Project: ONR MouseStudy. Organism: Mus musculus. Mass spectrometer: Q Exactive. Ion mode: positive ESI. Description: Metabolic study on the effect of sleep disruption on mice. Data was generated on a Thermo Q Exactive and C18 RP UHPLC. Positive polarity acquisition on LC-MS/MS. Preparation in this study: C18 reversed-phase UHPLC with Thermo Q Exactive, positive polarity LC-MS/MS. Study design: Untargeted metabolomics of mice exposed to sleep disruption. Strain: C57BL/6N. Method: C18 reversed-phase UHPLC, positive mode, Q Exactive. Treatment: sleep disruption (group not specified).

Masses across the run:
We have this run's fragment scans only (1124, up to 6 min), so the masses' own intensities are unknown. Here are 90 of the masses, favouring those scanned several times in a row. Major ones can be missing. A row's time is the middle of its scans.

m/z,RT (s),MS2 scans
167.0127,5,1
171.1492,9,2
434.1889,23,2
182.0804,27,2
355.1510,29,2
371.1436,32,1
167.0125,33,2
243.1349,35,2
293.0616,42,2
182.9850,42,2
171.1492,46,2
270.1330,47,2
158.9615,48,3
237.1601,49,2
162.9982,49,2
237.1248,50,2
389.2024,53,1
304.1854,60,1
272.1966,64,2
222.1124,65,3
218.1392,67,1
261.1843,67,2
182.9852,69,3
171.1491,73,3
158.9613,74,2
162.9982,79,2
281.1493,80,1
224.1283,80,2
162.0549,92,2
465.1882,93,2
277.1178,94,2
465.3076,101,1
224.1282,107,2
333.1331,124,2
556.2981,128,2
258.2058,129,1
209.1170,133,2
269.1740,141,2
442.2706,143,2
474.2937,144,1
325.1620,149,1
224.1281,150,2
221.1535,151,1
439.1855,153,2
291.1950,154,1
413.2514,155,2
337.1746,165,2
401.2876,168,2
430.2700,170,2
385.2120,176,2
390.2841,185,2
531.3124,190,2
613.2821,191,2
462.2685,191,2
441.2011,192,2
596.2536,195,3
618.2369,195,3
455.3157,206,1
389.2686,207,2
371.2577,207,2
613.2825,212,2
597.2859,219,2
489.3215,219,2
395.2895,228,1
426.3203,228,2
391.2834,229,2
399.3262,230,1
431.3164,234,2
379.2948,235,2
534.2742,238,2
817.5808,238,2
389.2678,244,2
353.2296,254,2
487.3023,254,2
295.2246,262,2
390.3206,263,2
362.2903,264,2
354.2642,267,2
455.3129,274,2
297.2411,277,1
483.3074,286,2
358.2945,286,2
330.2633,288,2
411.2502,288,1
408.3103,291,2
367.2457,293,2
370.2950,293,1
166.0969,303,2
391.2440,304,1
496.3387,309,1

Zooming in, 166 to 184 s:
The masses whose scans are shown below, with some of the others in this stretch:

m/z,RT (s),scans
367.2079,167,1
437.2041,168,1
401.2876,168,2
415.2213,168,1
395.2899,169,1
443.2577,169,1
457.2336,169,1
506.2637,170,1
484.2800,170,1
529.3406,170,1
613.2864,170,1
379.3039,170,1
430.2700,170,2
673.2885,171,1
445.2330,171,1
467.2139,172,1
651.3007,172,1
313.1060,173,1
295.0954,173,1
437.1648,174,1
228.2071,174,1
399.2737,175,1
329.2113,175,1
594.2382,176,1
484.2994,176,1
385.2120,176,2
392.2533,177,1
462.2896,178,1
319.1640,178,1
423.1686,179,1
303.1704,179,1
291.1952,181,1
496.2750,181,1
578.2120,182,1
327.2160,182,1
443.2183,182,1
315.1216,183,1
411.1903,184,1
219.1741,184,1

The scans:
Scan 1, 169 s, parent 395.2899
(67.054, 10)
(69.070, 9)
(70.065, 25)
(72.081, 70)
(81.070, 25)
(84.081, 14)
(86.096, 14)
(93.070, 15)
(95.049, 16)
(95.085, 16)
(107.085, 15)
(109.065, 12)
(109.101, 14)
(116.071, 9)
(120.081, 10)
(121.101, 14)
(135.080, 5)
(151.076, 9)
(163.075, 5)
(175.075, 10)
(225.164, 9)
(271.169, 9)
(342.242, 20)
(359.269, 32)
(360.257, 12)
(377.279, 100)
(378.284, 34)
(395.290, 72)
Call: Likely formula C22H38N2O4 ([M+H]+, ion C22H39N2O4+).
Fragment ions: 395.290 = C22H39N2O4+ precursor; 377.279 = C22H37N2O3+; 359.269 = C22H35N2O2+; 342.242 = C22H32NO2+; 175.075 = C11H11O2+; 163.075 = C10H11O2+; 151.076 = C9H11O2+; 135.080 = C9H11O+; 121.101 = C9H13+; 120.081 = C8H10N+; 116.071 = C5H10NO2+; 109.101 = C8H13+; 109.065 = C7H9O+; 107.085 = C8H11+; 95.085 = C7H11+; 95.049 = C6H7O+; 93.070 = C7H9+; 86.096 = C5H12N+; 84.081 = C5H10N+; 81.070 = C6H9+; 72.081 = C4H10N+; 70.065 = C4H8N+; 69.070 = C5H9+; 67.054 = C5H7+

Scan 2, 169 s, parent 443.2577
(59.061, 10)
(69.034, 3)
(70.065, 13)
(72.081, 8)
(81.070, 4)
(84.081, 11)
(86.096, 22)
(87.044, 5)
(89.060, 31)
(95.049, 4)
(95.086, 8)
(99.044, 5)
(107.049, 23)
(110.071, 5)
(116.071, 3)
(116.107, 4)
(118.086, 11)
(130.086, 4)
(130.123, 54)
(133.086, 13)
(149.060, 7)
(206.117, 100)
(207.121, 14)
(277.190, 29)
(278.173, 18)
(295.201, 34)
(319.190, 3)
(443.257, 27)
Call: Low-mass fragments fit 118.086 C5H12NO2+, 95.086 C7H11+, 89.060 C4H9O2+, 86.096 C5H12N+, 84.081 C5H10N+, 72.081 C4H10N+, 70.065 C4H8N+, 59.061 C2H7N2+. Possible markers: 89.060 (polyethylene glycol unit), 86.096 (leucine or isoleucine immonium). No confident formula. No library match.

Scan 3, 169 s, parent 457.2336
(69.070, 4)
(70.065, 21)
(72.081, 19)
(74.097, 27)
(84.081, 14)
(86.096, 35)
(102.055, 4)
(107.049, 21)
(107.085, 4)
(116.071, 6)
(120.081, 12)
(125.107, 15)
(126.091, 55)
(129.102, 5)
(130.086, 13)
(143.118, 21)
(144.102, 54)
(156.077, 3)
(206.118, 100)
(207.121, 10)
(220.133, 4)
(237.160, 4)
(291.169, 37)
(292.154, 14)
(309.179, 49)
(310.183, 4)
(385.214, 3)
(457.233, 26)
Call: Ion formula probably C25H33N2O6+.
Chance of each structure for C25H32N2O6 [M+H]+: O=C(O)CCCN(CCCNC(=O)CCc1ccc(O)cc1)C(=O)CCc1ccc(O)cc1 (in silico) 0.12; other 0.88
Fragment ions: 457.233 = C25H33N2O6+ precursor; 309.179 = C16H25N2O4+; 292.154 = C16H22NO4+; 291.169 = C16H23N2O3+; 237.160 = C13H21N2O2+; 206.118 = C12H16NO2+; 144.102 = C7H14NO2+; 143.118 = C7H15N2O+; 130.086 = C6H12NO2+; 129.102 = C6H13N2O+; 126.091 = C7H12NO+; 125.107 = C7H13N2+; 120.081 = C8H10N+; 116.071 = C5H10NO2+; 107.049 = C7H7O+; 102.055 = C4H8NO2+; 86.096 = C5H12N+; 84.081 = C5H10N+; 74.097 = C4H12N+; 72.081 = C4H10N+; 70.065 = C4H8N+

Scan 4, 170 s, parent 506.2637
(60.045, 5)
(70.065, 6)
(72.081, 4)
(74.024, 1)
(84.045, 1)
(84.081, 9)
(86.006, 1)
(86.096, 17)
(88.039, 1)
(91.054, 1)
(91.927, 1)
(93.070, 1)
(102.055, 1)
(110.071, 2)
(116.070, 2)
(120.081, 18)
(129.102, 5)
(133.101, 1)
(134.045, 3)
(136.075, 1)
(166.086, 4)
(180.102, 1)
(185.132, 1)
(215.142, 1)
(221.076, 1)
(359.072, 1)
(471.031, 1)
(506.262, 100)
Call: Low-mass fragments fit 133.101 C10H13+, 120.081 C8H10N+, 116.070 C5H10NO2+, 102.055 C4H8NO2+, 93.070 C7H9+, 91.054 C7H7+, 88.039 C3H6NO2+, 86.096 C5H12N+, 84.081 C5H10N+, 84.045 C4H6NO+, 72.081 C4H10N+, 70.065 C4H8N+, 60.045 C2H6NO+. Possible markers: 120.081 (phenylalanine immonium), 86.096 (leucine or isoleucine immonium), 84.081 (lysine or pipecolate immonium). No confident formula. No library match.

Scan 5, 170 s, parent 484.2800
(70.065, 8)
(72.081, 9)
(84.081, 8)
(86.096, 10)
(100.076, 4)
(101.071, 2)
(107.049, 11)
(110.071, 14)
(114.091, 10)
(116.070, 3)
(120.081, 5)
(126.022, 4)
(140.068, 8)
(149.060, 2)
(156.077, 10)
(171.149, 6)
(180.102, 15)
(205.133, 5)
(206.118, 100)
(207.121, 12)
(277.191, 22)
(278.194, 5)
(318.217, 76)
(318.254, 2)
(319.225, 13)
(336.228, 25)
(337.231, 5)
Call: [M+H]+ of C27H37N3O5; best candidate, uncertain: CC(=O)NCCCCN(CCCNC(=O)CCc1ccc(O)cc1)C(=O)CCc1ccc(O)cc1. A better scan would help confirm this.
Chance of each structure for C27H37N3O5 [M+H]+: CC(=O)NCCCCN(CCCNC(=O)CCc1ccc(O)cc1)C(=O)CCc1ccc(O)cc1 0.60; other 0.40
Fragment ions: 336.228 = C18H30N3O3+; 318.217 = C18H28N3O2+; 277.191 = C16H25N2O2+; 206.118 = C12H16NO2+; 205.133 = C12H17N2O+; 180.102 = C10H14NO2+; 171.149 = C9H19N2O+; 156.077 = C6H10N3O2+; 120.081 = C8H10N+; 114.091 = C6H12NO+; 110.071 = C5H8N3+; 107.049 = C7H7O+; 100.076 = C5H10NO+; 86.096 = C5H12N+; 84.081 = C5H10N+; 72.081 = C4H10N+; 70.065 = C4H8N+

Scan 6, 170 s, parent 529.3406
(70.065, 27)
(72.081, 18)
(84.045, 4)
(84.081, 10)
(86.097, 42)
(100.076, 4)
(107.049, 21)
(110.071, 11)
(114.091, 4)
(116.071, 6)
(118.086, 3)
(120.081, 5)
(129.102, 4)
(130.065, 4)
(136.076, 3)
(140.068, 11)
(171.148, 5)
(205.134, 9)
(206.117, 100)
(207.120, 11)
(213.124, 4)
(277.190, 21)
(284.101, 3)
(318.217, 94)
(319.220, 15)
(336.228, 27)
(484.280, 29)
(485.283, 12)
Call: Low-mass fragments fit 120.081 C8H10N+, 116.071 C5H10NO2+, 86.097 C5H12N+, 84.081 C5H10N+, 72.081 C4H10N+, 70.065 C4H8N+. Possible markers: 86.097 (leucine or isoleucine immonium), 70.065 (proline immonium). No confident formula. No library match.

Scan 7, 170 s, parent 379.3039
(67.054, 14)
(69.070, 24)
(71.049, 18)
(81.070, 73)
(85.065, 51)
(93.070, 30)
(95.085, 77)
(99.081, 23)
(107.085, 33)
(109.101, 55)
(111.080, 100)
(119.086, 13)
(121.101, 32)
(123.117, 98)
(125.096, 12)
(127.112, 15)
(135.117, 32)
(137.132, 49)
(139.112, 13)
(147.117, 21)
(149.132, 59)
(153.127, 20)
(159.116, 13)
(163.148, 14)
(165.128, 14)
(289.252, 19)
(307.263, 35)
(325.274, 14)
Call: Likely formula C20H42O6 ([M+H]+, ion C20H43O6+).
Fragment ions: 325.274 = C20H37O3+; 307.263 = C20H35O2+; 289.252 = C20H33O+; 165.128 = C11H17O+; 163.148 = C12H19+; 159.116 = C12H15+; 153.127 = C10H17O+; 149.132 = C11H17+; 147.117 = C11H15+; 139.112 = C9H15O+; 137.132 = C10H17+; 135.117 = C10H15+; 127.112 = C8H15O+; 125.096 = C8H13O+; 123.117 = C9H15+; 121.101 = C9H13+; 119.086 = C9H11+; 111.080 = C7H11O+; 109.101 = C8H13+; 107.085 = C8H11+; 99.081 = C6H11O+; 95.085 = C7H11+; 93.070 = C7H9+; 85.065 = C5H9O+; 81.070 = C6H9+; 71.049 = C4H7O+; 69.070 = C5H9+; 67.054 = C5H7+

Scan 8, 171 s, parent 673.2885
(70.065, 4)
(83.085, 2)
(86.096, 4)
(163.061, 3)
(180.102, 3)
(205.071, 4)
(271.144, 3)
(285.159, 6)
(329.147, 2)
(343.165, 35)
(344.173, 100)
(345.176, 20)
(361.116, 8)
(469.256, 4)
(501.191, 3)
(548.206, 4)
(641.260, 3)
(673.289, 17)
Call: Ion formula probably C34H42N4NaO9+. A better scan would help confirm this.
Fragment ions: 673.289 = C34H42N4NaO9+ precursor; 86.096 = C5H12N+; 70.065 = C4H8N+

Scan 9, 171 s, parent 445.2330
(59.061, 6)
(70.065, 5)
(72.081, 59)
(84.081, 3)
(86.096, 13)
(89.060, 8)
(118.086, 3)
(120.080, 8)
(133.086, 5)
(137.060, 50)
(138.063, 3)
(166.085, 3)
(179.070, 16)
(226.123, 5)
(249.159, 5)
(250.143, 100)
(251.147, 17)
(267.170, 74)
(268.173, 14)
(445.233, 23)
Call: [M+H]+ of C24H32N2O6; best candidate, uncertain: JBIR-94, COc1cc(CCC(=O)NCCCCNC(=O)CCc2ccc(O)c(OC)c2)ccc1O. Class: Phenols.
Chance of each structure for C24H32N2O6 [M+H]+: JBIR-94, COc1cc(CCC(=O)NCCCCNC(=O)CCc2ccc(O)c(OC)c2)ccc1O 0.68; other 0.32
Fragment ions: 445.233 = C24H33N2O6+ precursor; 267.170 = C14H23N2O3+; 250.143 = C14H20NO3+; 249.159 = C14H21N2O2+; 226.123 = C15H16NO+; 179.070 = C10H11O3+; 137.060 = C8H9O2+; 120.080 = C8H10N+; 86.096 = C5H12N+; 72.081 = C4H10N+; 70.065 = C4H8N+; 59.061 = C2H7N2+

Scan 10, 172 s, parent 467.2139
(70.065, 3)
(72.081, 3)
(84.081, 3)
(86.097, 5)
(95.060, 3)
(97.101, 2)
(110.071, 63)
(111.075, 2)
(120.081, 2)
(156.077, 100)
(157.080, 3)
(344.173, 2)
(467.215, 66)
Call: Comes out with scan 9, and the two masses fit one molecule, C24H32N2O6, as [M+H]+ there and [M+Na]+ here. [M+Na]+ of C24H32N2O6; best candidate, uncertain: JBIR-94, COc1cc(CCC(=O)NCCCCNC(=O)CCc2ccc(O)c(OC)c2)ccc1O. This ion alone may not settle the call.
Fragment ions: 467.215 = C24H32N2NaO6+ precursor; 86.097 = C5H12N+

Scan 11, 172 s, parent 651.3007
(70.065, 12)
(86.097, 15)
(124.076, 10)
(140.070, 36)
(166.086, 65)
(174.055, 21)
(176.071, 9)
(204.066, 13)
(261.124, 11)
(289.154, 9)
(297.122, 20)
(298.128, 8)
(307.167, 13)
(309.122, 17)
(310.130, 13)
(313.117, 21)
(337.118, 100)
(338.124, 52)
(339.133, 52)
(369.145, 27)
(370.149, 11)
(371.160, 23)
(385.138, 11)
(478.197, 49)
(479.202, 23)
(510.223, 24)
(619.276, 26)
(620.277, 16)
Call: Likely formula C34H42N4O9 ([M+H]+, ion C34H43N4O9+). Class: Tetrapyrroles and derivatives. A better scan would help confirm this.
Chance of each structure for C34H42N4O9 [M+H]+: COC(=O)C1C(=O)c2c([nH]c(CC3NC(=O)C(C)=C3CCO)c2C)C1c1[nH]c(CC2NC(=O)C(CCO)=C2C)c(C)c1CCC(=O)O (in silico) 0.14; other 0.86
Fragment ions: 619.276 = C33H39N4O8+; 371.160 = C20H23N2O5+; 369.145 = C20H21N2O5+; 339.133 = C19H19N2O4+; 338.124 = C16H20NO7+; 337.118 = C19H17N2O4+; 313.117 = C17H17N2O4+; 310.130 = C15H20NO6+; 309.122 = C18H17N2O3+; 297.122 = C17H17N2O3+; 289.154 = C16H21N2O3+; 261.124 = C14H17N2O3+; 204.066 = C11H10NO3+; 176.071 = C10H10NO2+; 174.055 = C10H8NO2+; 166.086 = C9H12NO2+; 140.070 = C7H10NO2+; 124.076 = C7H10NO+; 86.097 = C5H12N+; 70.065 = C4H8N+

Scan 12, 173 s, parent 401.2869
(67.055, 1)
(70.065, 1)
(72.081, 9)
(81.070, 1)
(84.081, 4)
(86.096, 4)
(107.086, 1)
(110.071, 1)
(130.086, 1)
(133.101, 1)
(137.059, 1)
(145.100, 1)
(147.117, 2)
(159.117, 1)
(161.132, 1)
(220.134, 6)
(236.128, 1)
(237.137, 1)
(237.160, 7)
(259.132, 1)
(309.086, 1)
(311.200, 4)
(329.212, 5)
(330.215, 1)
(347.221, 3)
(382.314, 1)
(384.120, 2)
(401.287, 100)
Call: Comes out with scan 7, and together they fit one molecule, C20H42O6, as [M+H]+ there and [M+Na]+ here. From this scan alone: Low-mass fragments fit 161.132 C12H17+, 159.117 C12H15+, 147.117 C11H15+, 133.101 C10H13+, 107.086 C8H11+, 86.096 C5H12N+, 84.081 C5H10N+, 81.070 C6H9+, 72.081 C4H10N+, 70.065 C4H8N+, 67.055 C5H7+. Possible markers: 86.096 (leucine or isoleucine immonium), 84.081 (lysine or pipecolate immonium). No confident formula. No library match.

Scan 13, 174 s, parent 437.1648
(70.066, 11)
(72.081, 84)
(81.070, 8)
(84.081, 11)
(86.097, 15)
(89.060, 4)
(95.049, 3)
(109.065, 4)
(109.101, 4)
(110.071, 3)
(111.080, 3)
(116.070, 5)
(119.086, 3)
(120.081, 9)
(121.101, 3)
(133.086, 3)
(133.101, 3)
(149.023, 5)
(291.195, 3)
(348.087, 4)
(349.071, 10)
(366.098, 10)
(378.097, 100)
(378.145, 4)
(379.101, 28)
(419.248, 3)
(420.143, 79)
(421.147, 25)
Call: Low-mass fragments fit 120.081 C8H10N+, 86.097 C5H12N+, 84.081 C5H10N+, 81.070 C6H9+, 72.081 C4H10N+, 70.066 C4H8N+. No confident formula. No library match.

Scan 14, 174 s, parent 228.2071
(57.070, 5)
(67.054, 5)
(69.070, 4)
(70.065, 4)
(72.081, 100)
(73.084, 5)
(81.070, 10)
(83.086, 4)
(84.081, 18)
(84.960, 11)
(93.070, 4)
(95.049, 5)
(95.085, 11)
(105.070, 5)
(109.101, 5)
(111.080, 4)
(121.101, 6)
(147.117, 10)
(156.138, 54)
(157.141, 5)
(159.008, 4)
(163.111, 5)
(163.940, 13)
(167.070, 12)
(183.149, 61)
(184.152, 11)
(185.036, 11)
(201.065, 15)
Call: Ion formula C12H26N3O+; adduct and structure open. A better scan would help confirm this.
Fragment ions: 183.149 = C10H19N2O+; 156.138 = C9H18NO+; 121.101 = C9H13+; 111.080 = C7H11O+; 109.101 = C8H13+; 105.070 = C8H9+; 95.085 = C7H11+; 95.049 = C6H7O+; 93.070 = C7H9+; 84.081 = C5H10N+; 81.070 = C6H9+; 72.081 = C4H10N+; 67.054 = C5H7+; 57.070 = C4H9+

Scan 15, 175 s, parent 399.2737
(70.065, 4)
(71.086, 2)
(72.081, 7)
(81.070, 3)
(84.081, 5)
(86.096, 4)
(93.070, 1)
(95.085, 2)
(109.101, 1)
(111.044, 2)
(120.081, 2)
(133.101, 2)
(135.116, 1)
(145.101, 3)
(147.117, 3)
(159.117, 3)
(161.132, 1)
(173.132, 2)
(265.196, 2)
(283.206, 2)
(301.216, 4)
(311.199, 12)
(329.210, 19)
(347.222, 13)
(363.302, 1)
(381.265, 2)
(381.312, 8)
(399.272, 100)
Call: Low-mass fragments fit 173.132 C13H17+, 161.132 C12H17+, 159.117 C12H15+, 147.117 C11H15+, 145.101 C11H13+, 135.116 C10H15+, 133.101 C10H13+, 120.081 C8H10N+, 109.101 C8H13+, 95.085 C7H11+, 93.070 C7H9+, 86.096 C5H12N+, 84.081 C5H10N+, 81.070 C6H9+, 72.081 C4H10N+, 71.086 C5H11+, 70.065 C4H8N+. Possible markers: 86.096 (leucine or isoleucine immonium), 84.081 (lysine or pipecolate immonium), 70.065 (proline immonium). Ranked ion formulas (unconfirmed): C23H35N4O2+, score 0.22. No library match.

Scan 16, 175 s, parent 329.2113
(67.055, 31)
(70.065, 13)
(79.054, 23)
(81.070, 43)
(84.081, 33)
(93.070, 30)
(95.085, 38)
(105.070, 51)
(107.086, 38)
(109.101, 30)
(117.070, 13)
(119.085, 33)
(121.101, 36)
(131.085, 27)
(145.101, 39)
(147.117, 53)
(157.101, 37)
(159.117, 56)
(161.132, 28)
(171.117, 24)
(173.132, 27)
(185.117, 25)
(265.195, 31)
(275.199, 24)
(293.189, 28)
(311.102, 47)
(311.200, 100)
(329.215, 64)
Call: Losses from the precursor: H2O to 311.200, 2 H2O to 293.189, CH2O2 + H2O to 265.195. Low-mass fragments fit 161.132 C12H17+, 159.117 C12H15+, 157.101 C12H13+, 147.117 C11H15+, 145.101 C11H13+, 131.085 C10H11+, 121.101 C9H13+, 119.085 C9H11+, 117.070 C9H9+, 109.101 C8H13+, 107.086 C8H11+, 105.070 C8H9+, 95.085 C7H11+, 93.070 C7H9+, 84.081 C5H10N+, 81.070 C6H9+, 79.054 C6H7+, 70.065 C4H8N+, 67.055 C5H7+. Possible markers: 84.081 (lysine or pipecolate immonium). No confident formula. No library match.

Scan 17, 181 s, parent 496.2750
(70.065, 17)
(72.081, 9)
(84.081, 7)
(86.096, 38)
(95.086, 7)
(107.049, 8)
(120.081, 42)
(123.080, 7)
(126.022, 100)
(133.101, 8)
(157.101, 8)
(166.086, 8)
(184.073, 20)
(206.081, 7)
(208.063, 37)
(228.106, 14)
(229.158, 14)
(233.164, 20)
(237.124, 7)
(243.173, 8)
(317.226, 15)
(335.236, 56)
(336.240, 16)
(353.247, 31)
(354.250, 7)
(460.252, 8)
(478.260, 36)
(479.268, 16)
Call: Ion formula C26H42NO6S+; adduct and structure open. Class: Steroids and steroid derivatives. A better scan would help confirm this.
Chance of each structure: CC(CCC(=O)NCCS(=O)(=O)O)C1CCC2C3C(O)CC4CC(=O)CCC4(C)C3CC(O)C12C as [M+H-H2O]+ 0.10; CC(CCC(=O)NCCS(=O)(=O)O)C1CCC2C3C=CC4CC(=O)CCC4(C)C3CC(O)C12C as [M+H]+ (in silico) 0.09; other 0.81
Fragment ions: 478.260 = C26H40NO5S+; 460.252 = C26H38NO4S+; 353.247 = C24H33O2+; 335.236 = C24H31O+; 317.226 = C24H29+; 243.173 = C17H23O+; 229.158 = C16H21O+; 228.106 = C11H18NO2S+; 208.063 = C7H14NO4S+; 206.081 = C11H12NO3+; 166.086 = C9H12NO2+; 157.101 = C12H13+; 133.101 = C10H13+; 126.022 = C2H8NO3S+; 123.080 = C8H11O+; 120.081 = C8H10N+; 107.049 = C7H7O+; 95.086 = C7H11+; 86.096 = C5H12N+; 84.081 = C5H10N+; 72.081 = C4H10N+; 70.065 = C4H8N+

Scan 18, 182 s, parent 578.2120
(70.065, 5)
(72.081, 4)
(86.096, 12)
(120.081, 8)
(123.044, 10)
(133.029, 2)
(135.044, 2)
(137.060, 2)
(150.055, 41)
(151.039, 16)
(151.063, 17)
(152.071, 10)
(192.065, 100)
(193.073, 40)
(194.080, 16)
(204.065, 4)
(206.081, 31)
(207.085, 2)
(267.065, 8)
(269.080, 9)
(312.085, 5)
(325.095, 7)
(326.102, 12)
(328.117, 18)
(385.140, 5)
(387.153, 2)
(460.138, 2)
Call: Tentatively CC(=O)NCCc1ccc2c(c1)OC(c1ccc3c(c1)OC(NC(C)=O)C(c1ccc(O)c(O)c1)O3)C(NC(C)=O)O2 or a related isomer (C30H31N3O9, [M+H]+). Class: Benzodioxanes.
Chance of each structure for C30H31N3O9 [M+H]+: CC(=O)NCCc1ccc2c(c1)OC(NC(C)=O)C(c1ccc3c(c1)OC(NC(C)=O)C(c1ccc(O)c(O)c1)O3)O2 0.11; CC(=O)NCCc1ccc2c(c1)OC(c1ccc3c(c1)OC(NC(C)=O)C(c1ccc(O)c(O)c1)O3)C(NC(C)=O)O2 0.11; CC(=O)NCCc1ccc2c(c1)OC(c1ccc3c(c1)OC(c1ccc(O)c(O)c1)C(NC(C)=O)O3)C(NC(C)=O)O2 0.11; CC(=O)NCCc1ccc2c(c1)OC(NC(C)=O)C(c1ccc3c(c1)OC(c1ccc(O)c(O)c1)C(NC(C)=O)O3)O2 0.10; other 0.57
Fragment ions: 385.140 = C20H21N2O6+; 328.117 = C18H18NO5+; 326.102 = C18H16NO5+; 325.095 = C21H13N2O2+; 269.080 = C16H13O4+; 267.065 = C16H11O4+; 206.081 = C11H12NO3+; 194.080 = C10H12NO3+; 192.065 = C10H10NO3+; 152.071 = C8H10NO2+; 151.039 = C8H7O3+; 150.055 = C8H8NO2+; 123.044 = C7H7O2+; 120.081 = C8H10N+; 86.096 = C5H12N+; 70.065 = C4H8N+

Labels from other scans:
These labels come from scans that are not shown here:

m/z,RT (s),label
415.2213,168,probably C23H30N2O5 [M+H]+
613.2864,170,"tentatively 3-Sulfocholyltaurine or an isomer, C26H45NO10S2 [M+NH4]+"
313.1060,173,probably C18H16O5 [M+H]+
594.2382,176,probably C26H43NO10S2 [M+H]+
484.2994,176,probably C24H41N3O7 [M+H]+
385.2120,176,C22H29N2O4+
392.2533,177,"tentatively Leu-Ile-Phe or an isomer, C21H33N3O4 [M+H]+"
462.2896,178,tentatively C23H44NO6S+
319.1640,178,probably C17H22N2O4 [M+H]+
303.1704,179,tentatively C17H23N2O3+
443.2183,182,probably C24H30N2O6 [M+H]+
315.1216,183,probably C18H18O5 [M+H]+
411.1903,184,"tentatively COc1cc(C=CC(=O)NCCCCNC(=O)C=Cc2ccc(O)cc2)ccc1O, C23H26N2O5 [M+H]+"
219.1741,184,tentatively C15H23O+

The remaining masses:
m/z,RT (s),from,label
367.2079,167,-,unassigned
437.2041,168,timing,probably [M+Na]+ of the molecule that gives 415.2213 (C23H30N2O5)
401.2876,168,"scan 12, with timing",probably [M+Na]+ of the molecule that gives 379.3039 (C20H42O6)
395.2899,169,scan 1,probably C22H38N2O4 [M+H]+
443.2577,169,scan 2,unassigned
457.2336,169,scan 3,tentatively C25H33N2O6+
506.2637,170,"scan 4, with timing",probably [M+Na]+ of the molecule that gives 484.2800 (C27H37N3O5)
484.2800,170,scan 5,"tentatively CC(=O)NCCCCN(CCCNC(=O)CCc1ccc(O)cc1)C(=O)CCc1ccc(O)cc1, C27H37N3O5 [M+H]+"
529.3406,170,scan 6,unassigned
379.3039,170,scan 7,probably C20H42O6 [M+H]+
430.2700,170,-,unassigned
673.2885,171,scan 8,tentatively C34H42N4NaO9+
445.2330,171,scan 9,"tentatively JBIR-94, C24H32N2O6 [M+H]+"
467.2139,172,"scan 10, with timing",probably [M+Na]+ of the molecule that gives 445.2330 (tentatively JBIR-94)
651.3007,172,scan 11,probably C34H42N4O9 [M+H]+
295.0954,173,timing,probably [M+H-H2O]+ of the molecule that gives 313.1060 (C18H16O5)
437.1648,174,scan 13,unassigned
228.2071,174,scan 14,probably C12H26N3O+
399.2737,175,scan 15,unassigned
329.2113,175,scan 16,unassigned
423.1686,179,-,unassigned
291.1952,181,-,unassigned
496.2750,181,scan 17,probably C26H42NO6S+
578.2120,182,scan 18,"tentatively CC(=O)NCCc1ccc2c(c1)OC(c1ccc3c(c1)OC(NC(C)=O)C(c1ccc(O)c(O)c1)O3)C(NC(C)=O)O2 or an isomer, C30H31N3O9 [M+H]+"
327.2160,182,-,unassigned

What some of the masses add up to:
- At 168 s, 2 masses probably come from one molecule, C23H30N2O5: 415.2213 [M+H]+ and 437.2041 [M+Na]+.
- At 170 s, 2 masses probably come from one molecule, tentatively CC(=O)NCCCCN(CCCNC(=O)CCc1ccc(O)cc1)C(=O)CCc1ccc(O)cc1 (C27H37N3O5): 484.2800 [M+H]+ and 506.2637 [M+Na]+.
- At 170 s, 2 masses probably come from one molecule, C20H42O6: 379.3039 [M+H]+ and 401.2876 [M+Na]+.
- At 171 s, 2 masses probably come from one molecule, tentatively JBIR-94 (C24H32N2O6): 445.2330 [M+H]+ and 467.2139 [M+Na]+.
- At 173 s, 2 masses probably come from one molecule, C18H16O5: 313.1060 [M+H]+ and 295.0954 [M+H-H2O]+.